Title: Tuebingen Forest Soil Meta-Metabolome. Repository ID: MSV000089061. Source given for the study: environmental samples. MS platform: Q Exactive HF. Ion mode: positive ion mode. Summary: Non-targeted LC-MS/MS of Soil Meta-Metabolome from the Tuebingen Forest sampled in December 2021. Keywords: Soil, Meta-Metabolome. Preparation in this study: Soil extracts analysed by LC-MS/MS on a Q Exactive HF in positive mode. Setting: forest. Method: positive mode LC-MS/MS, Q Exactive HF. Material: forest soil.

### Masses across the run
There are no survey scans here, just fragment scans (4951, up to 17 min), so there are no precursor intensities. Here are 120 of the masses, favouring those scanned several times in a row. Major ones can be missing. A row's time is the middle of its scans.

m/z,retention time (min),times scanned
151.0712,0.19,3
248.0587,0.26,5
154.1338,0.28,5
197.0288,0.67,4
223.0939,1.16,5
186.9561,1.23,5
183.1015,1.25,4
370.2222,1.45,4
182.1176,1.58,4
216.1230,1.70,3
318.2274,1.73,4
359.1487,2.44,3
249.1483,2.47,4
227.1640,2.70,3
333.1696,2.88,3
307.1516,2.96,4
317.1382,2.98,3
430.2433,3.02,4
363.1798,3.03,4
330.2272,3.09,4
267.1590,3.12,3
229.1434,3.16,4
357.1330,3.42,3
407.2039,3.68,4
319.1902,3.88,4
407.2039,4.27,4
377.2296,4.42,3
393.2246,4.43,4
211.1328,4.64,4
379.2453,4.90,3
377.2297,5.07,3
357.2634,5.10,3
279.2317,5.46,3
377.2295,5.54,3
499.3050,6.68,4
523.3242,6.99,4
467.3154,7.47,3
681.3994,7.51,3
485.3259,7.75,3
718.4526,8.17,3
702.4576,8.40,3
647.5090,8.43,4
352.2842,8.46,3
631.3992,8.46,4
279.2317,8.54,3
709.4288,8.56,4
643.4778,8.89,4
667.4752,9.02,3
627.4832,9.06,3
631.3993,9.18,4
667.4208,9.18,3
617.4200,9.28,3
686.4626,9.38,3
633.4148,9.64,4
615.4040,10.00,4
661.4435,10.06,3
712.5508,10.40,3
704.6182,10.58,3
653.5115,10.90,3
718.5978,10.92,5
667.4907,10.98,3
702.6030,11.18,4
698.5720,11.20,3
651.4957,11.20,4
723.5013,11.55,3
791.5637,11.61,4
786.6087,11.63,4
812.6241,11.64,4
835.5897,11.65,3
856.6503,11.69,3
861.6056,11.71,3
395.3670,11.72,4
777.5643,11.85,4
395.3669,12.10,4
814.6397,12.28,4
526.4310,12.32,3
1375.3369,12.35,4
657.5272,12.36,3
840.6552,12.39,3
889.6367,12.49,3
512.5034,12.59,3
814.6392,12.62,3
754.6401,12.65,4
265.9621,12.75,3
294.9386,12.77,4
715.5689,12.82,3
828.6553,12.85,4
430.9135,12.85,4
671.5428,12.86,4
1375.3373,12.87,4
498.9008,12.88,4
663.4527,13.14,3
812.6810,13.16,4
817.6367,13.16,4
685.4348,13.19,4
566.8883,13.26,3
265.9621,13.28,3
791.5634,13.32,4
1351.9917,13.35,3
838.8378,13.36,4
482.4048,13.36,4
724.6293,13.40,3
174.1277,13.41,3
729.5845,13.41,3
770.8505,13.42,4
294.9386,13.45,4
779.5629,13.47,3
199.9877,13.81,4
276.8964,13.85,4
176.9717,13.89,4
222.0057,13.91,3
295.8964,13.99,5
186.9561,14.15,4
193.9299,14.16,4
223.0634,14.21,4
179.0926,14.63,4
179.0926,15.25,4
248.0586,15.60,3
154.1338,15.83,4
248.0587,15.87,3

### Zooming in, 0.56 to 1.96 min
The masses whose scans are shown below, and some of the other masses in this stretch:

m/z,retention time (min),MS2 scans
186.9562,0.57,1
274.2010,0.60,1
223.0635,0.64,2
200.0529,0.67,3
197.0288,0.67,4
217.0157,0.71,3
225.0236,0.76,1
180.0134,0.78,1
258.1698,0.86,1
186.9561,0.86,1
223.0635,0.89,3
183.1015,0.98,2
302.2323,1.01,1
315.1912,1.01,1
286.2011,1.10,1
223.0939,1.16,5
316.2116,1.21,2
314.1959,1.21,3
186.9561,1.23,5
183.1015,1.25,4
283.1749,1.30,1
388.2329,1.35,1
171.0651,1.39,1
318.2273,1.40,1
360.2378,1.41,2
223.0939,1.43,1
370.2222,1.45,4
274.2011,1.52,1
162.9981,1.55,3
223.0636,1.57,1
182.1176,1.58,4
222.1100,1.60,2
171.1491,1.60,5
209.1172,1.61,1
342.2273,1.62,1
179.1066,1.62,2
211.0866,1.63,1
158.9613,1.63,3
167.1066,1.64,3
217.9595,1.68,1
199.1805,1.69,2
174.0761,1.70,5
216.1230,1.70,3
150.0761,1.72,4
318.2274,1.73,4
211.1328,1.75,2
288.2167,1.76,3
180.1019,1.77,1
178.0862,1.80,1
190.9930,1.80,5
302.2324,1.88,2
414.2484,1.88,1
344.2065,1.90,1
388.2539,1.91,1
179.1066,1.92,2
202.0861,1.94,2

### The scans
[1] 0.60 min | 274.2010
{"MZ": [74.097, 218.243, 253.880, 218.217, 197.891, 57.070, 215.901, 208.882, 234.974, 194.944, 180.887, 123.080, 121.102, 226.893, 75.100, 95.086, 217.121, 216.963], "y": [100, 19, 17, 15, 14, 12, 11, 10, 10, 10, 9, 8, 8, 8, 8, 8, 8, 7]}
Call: Ion formula probably C14H28NO4+. Confidence 0.82.
Peak formulas, by exact mass:
123.080: C8H11O+
95.086: C7H11+
74.097: C4H12N+
57.070: C4H9+

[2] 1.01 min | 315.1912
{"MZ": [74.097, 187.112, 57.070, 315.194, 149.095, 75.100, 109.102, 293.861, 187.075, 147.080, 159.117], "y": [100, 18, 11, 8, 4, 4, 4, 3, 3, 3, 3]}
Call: Ion formula probably C15H27N2O5+. Confidence 0.54.
Peak formulas, by exact mass:
315.194: C15H27N2O5+ (precursor)
187.112: C13H15O+
74.097: C4H12N+
57.070: C4H9+

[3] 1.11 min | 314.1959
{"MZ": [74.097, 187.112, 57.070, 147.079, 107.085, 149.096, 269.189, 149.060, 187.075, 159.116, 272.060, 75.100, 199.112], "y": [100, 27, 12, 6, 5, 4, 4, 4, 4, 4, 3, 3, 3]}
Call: Ion formula probably C16H28NO5+. Confidence 0.79.
Peak formulas, by exact mass:
187.112: C13H15O+
107.085: C8H11+
57.070: C4H9+

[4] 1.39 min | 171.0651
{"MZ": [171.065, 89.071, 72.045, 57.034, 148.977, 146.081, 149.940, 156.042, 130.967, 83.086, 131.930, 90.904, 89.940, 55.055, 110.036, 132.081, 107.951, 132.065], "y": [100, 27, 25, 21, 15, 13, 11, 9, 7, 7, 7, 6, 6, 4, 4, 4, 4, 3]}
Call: Ion formula probably C8H11O4+.

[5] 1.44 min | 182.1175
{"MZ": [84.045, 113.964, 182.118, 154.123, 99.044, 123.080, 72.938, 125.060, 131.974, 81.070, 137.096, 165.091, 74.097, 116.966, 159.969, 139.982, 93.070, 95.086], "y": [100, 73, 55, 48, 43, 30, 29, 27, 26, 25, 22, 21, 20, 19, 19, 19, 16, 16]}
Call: Likely formula C10H15NO2 ([M+H]+, ion C10H16NO2+). Confidence 0.85.
Peak formulas, by exact mass:
182.118: C10H16NO2+ (precursor)
165.091: C10H13O2+
154.123: C9H16NO+
137.096: C9H13O+
125.060: C7H9O2+
123.080: C8H11O+
99.044: C5H7O2+
95.086: C7H11+
93.070: C7H9+
84.045: C4H6NO+
81.070: C6H9+
74.097: C4H12N+

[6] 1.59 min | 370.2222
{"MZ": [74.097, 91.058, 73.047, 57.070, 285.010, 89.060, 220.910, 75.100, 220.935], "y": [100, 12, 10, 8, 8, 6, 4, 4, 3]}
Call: Ion formula probably C19H32NO6+. Another ion of the same compound would help confirm this. Confidence 0.72.
Peak formulas, by exact mass:
89.060: C4H9O2+
74.097: C4H12N+
57.070: C4H9+

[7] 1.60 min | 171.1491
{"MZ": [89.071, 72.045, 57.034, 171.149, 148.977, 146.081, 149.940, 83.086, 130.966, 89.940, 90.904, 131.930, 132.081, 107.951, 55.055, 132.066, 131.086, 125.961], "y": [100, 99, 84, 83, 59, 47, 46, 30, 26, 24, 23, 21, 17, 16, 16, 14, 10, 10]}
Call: Likely formula C9H18N2O ([M+H]+, ion C9H19N2O+). Confidence 0.81.
Peak formulas, by exact mass:
171.149: C9H19N2O+ (precursor)
89.071: C3H9N2O+
83.086: C6H11+
72.045: C3H6NO+
57.034: C3H5O+
55.055: C4H7+

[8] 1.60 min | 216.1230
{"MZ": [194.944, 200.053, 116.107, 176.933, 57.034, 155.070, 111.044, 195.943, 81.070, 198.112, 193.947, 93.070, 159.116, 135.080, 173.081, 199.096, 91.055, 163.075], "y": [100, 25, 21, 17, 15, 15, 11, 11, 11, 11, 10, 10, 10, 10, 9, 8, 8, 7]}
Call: The ion is C10H18NO4+. Some main peaks are unassigned, so the spectrum may be mixed.

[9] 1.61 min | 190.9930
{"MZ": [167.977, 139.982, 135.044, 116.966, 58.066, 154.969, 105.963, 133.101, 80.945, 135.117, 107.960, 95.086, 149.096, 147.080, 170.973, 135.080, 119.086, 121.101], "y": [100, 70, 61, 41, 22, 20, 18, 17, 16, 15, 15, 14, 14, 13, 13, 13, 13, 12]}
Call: Likely inorganic or metal-containing ion. Confidence 0.80.

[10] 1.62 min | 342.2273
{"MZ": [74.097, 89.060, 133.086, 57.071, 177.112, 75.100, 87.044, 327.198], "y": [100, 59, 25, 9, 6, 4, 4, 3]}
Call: Ion formula probably C18H32NO5+. Confidence 0.81.
Peak formulas, by exact mass:
74.097: C4H12N+
57.071: C4H9+

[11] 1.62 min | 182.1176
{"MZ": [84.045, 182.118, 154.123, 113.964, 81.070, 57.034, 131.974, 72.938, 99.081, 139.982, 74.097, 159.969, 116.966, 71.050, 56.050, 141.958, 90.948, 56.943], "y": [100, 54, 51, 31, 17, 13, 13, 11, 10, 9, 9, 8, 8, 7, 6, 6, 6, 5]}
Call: Likely formula C10H15NO2 ([M+H]+, ion C10H16NO2+). Confidence 0.85.
Peak formulas, by exact mass:
182.118: C10H16NO2+ (precursor)
154.123: C9H16NO+
99.081: C6H11O+
84.045: C4H6NO+
81.070: C6H9+
74.097: C4H12N+
71.050: C4H7O+
57.034: C3H5O+
56.050: C3H6N+

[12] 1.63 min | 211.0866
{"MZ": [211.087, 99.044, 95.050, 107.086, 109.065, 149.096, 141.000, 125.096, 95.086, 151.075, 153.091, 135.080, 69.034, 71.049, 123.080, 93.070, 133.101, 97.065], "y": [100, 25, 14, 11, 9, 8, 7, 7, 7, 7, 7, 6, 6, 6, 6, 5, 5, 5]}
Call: Ion formula probably C13H11N2O+. The call may need more than this one scan.

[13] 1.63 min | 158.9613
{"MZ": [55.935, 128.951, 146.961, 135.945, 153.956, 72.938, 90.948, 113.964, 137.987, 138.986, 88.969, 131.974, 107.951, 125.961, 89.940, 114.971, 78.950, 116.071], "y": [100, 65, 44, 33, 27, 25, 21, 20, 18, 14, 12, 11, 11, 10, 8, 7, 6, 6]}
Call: Likely salt cluster ion. Confidence 0.80.

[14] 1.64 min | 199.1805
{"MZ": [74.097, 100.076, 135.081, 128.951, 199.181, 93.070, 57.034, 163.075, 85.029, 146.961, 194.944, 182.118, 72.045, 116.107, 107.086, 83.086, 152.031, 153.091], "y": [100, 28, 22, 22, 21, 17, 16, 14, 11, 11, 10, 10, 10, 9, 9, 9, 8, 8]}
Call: Likely formula C11H22N2O ([M+H]+, ion C11H23N2O+). Confidence 0.91. Class: Organic carbonic acids and derivatives. A better scan would help confirm this.
Peak formulas, by exact mass:
199.181: C11H23N2O+ (precursor)
116.107: C6H14NO+
107.086: C8H11+
100.076: C5H10NO+
93.070: C7H9+
83.086: C6H11+
74.097: C4H12N+
72.045: C3H6NO+
57.034: C3H5O+
Possible structures for C11H22N2O [M+H]+ (probability):
0.41 3-cyclohexyl-1,1-diethylurea, CCN(CC)C(=O)NC1CCCCC1
0.59 not listed

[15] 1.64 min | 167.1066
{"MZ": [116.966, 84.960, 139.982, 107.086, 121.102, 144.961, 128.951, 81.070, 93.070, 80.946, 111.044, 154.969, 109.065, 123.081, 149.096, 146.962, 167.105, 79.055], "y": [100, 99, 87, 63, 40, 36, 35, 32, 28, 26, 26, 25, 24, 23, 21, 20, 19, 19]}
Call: Neutral losses: C4H8 to 111.044, C2H4O2 to 107.086. By mass alone: 123.081 C8H11O+, 111.044 C6H7O2+, 109.065 C7H9O+, 107.086 C8H11+, 93.070 C7H9+, 79.055 C6H7+.

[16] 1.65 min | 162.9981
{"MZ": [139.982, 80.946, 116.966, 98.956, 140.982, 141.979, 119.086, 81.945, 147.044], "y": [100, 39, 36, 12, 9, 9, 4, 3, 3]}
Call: Likely inorganic or metal-containing ion. Confidence 0.80.

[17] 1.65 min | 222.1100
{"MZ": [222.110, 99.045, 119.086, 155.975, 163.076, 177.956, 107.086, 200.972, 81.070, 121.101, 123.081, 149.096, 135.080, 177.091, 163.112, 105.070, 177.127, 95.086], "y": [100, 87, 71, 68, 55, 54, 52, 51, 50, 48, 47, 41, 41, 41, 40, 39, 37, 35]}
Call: Ion formula probably C10H17NNaO3+. Another ion of the same compound would help confirm this. Confidence 0.80.
Peak formulas, by exact mass:
222.110: C10H17NNaO3+ (precursor)
163.076: C10H11O2+
135.080: C9H11O+
123.081: C8H11O+
119.086: C9H11+
107.086: C8H11+
105.070: C8H9+
99.045: C5H7O2+
95.086: C7H11+
81.070: C6H9+

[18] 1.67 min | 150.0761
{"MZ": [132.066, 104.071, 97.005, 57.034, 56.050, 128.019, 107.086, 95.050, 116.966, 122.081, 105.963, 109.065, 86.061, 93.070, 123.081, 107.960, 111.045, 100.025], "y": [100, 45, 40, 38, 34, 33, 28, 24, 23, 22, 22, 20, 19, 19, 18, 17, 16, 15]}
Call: Likely formula C5H11NO4 ([M+H]+, ion C5H12NO4+). Some main peaks are unassigned, so the spectrum may be mixed.

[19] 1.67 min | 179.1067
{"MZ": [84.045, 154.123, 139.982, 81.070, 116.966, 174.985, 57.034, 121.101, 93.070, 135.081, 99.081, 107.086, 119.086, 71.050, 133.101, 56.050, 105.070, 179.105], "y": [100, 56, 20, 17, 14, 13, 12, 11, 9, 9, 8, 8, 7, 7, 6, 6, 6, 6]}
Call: Likely formula C11H14O2 ([M+H]+, ion C11H15O2+). Some main peaks are unassigned, so the spectrum may be mixed.

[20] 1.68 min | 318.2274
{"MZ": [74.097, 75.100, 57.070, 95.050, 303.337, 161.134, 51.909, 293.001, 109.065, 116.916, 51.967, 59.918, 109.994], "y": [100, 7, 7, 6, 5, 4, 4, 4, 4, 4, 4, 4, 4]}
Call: Ion formula probably C16H32NO5+. A better scan would help confirm this. Confidence 0.82.
Peak formulas, by exact mass:
161.134: C12H17+
109.065: C7H9O+
95.050: C6H7O+
74.097: C4H12N+
57.070: C4H9+

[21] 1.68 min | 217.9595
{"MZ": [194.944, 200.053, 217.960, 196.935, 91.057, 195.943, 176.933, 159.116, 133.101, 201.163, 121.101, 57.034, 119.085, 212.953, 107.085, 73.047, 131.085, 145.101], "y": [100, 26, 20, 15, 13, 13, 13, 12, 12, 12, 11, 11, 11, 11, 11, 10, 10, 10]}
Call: Likely inorganic or metal-containing ion. A better scan would help confirm this. Confidence 0.78.

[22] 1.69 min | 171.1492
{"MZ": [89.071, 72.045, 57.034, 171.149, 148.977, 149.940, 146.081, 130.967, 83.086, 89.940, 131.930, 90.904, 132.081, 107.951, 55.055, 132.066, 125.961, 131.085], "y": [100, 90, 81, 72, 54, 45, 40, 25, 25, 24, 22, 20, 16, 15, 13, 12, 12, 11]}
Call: Likely formula C9H18N2O ([M+H]+, ion C9H19N2O+). Confidence 0.81.
Peak formulas, by exact mass:
171.149: C9H19N2O+ (precursor)
89.071: C3H9N2O+
83.086: C6H11+
72.045: C3H6NO+
57.034: C3H5O+
55.055: C4H7+

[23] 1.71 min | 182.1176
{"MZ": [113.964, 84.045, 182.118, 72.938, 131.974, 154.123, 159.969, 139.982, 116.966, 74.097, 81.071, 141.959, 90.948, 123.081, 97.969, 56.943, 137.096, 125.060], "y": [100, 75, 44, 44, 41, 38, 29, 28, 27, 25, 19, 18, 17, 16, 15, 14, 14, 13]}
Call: Likely formula C10H15NO2 ([M+H]+, ion C10H16NO2+). Some main peaks are unassigned, so the spectrum may be mixed.

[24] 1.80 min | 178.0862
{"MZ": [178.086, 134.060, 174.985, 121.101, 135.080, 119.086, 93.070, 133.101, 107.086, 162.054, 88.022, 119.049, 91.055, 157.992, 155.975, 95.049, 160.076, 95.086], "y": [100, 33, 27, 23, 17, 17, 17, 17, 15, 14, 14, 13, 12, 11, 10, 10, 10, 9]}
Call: Likely formula C10H11NO2 ([M+H]+, ion C10H12NO2+). Confidence 0.81.
Peak formulas, by exact mass:
178.086: C10H12NO2+ (precursor)
162.054: C9H8NO2+
160.076: C10H10NO+
135.080: C9H11O+
134.060: C8H8NO+
119.086: C9H11+
119.049: C8H7O+
107.086: C8H11+
95.086: C7H11+
95.049: C6H7O+
93.070: C7H9+
91.055: C7H7+

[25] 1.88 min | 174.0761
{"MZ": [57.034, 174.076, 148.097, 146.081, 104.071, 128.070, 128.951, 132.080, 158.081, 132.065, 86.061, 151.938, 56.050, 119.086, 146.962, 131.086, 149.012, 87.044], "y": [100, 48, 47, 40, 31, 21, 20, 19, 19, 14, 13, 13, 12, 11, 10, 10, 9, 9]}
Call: The ion is C7H12NO4+. Confidence 0.98.
Peak formulas, by exact mass:
174.076: C7H12NO4+ (precursor)
146.081: C6H12NO3+
132.065: C5H10NO3+
128.070: C6H10NO2+
104.071: C4H10NO2+
87.044: C4H7O2+
86.061: C4H8NO+
57.034: C3H5O+
56.050: C3H6N+

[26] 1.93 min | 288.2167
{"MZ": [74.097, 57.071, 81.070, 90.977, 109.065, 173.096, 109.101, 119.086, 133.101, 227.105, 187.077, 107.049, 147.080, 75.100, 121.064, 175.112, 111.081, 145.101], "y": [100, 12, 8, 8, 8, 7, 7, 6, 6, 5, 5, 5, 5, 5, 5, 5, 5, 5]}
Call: The ion is C15H30NO4+. Confidence 0.97.
Peak formulas, by exact mass:
175.112: C12H15O+
147.080: C10H11O+
121.064: C8H9O+
119.086: C9H11+
111.081: C7H11O+
109.101: C8H13+
109.065: C7H9O+
107.049: C7H7O+
81.070: C6H9+
57.071: C4H9+

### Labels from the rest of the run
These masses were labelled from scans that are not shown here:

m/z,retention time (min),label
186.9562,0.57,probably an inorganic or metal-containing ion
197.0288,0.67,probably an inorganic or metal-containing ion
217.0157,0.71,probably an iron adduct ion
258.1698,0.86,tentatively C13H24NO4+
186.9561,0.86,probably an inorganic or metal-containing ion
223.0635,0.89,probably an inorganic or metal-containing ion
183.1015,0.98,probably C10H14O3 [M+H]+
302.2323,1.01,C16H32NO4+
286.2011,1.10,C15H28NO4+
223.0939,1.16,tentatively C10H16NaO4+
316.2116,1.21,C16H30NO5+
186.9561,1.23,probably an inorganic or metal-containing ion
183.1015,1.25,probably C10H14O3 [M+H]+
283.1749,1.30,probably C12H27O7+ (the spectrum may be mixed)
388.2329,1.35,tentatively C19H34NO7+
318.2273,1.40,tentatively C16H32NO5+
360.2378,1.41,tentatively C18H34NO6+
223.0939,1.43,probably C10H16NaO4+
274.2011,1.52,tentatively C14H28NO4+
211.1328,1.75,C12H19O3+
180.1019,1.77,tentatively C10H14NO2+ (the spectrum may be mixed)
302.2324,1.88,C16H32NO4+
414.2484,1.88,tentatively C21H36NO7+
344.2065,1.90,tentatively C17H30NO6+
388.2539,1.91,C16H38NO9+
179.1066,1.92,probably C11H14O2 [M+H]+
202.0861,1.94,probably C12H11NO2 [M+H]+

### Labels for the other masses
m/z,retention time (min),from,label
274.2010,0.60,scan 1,tentatively C14H28NO4+
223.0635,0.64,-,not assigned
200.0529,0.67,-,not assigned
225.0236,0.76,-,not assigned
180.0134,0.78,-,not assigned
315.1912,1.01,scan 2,tentatively C15H27N2O5+
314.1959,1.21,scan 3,tentatively C16H28NO5+
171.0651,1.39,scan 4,tentatively C8H11O4+
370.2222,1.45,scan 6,tentatively C19H32NO6+
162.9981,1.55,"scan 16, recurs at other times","probably an inorganic or metal-containing ion (perhaps background, or a peak's tail)"
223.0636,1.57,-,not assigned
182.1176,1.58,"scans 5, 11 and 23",probably C10H15NO2 [M+H]+
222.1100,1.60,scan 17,tentatively C10H17NNaO3+
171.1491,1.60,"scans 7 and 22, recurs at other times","probably C9H18N2O [M+H]+ (perhaps background, or a peak's tail)"
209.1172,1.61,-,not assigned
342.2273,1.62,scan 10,tentatively C18H32NO5+
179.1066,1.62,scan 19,probably C11H14O2 [M+H]+ (the spectrum may be mixed)
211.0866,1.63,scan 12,tentatively C13H11N2O+
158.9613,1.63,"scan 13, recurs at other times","probably a salt cluster ion (perhaps background, or a peak's tail)"
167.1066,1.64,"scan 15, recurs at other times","not assigned (perhaps background, or a peak's tail)"
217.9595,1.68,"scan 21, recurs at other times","probably an inorganic or metal-containing ion (perhaps background, or a peak's tail)"
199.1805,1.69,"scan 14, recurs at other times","probably C11H22N2O [M+H]+ (perhaps background, or a peak's tail)"
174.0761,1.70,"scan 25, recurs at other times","C7H12NO4+ (perhaps background, or a peak's tail)"
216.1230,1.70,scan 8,probably C10H18NO4+ (the spectrum may be mixed)
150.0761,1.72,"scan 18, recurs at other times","probably C5H11NO4 [M+H]+ (the spectrum may be mixed) (perhaps background, or a peak's tail)"
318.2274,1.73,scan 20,tentatively C16H32NO5+
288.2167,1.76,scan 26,C15H30NO4+
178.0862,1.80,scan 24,probably C10H11NO2 [M+H]+
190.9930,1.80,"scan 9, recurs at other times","probably an inorganic or metal-containing ion (perhaps background, or a peak's tail)"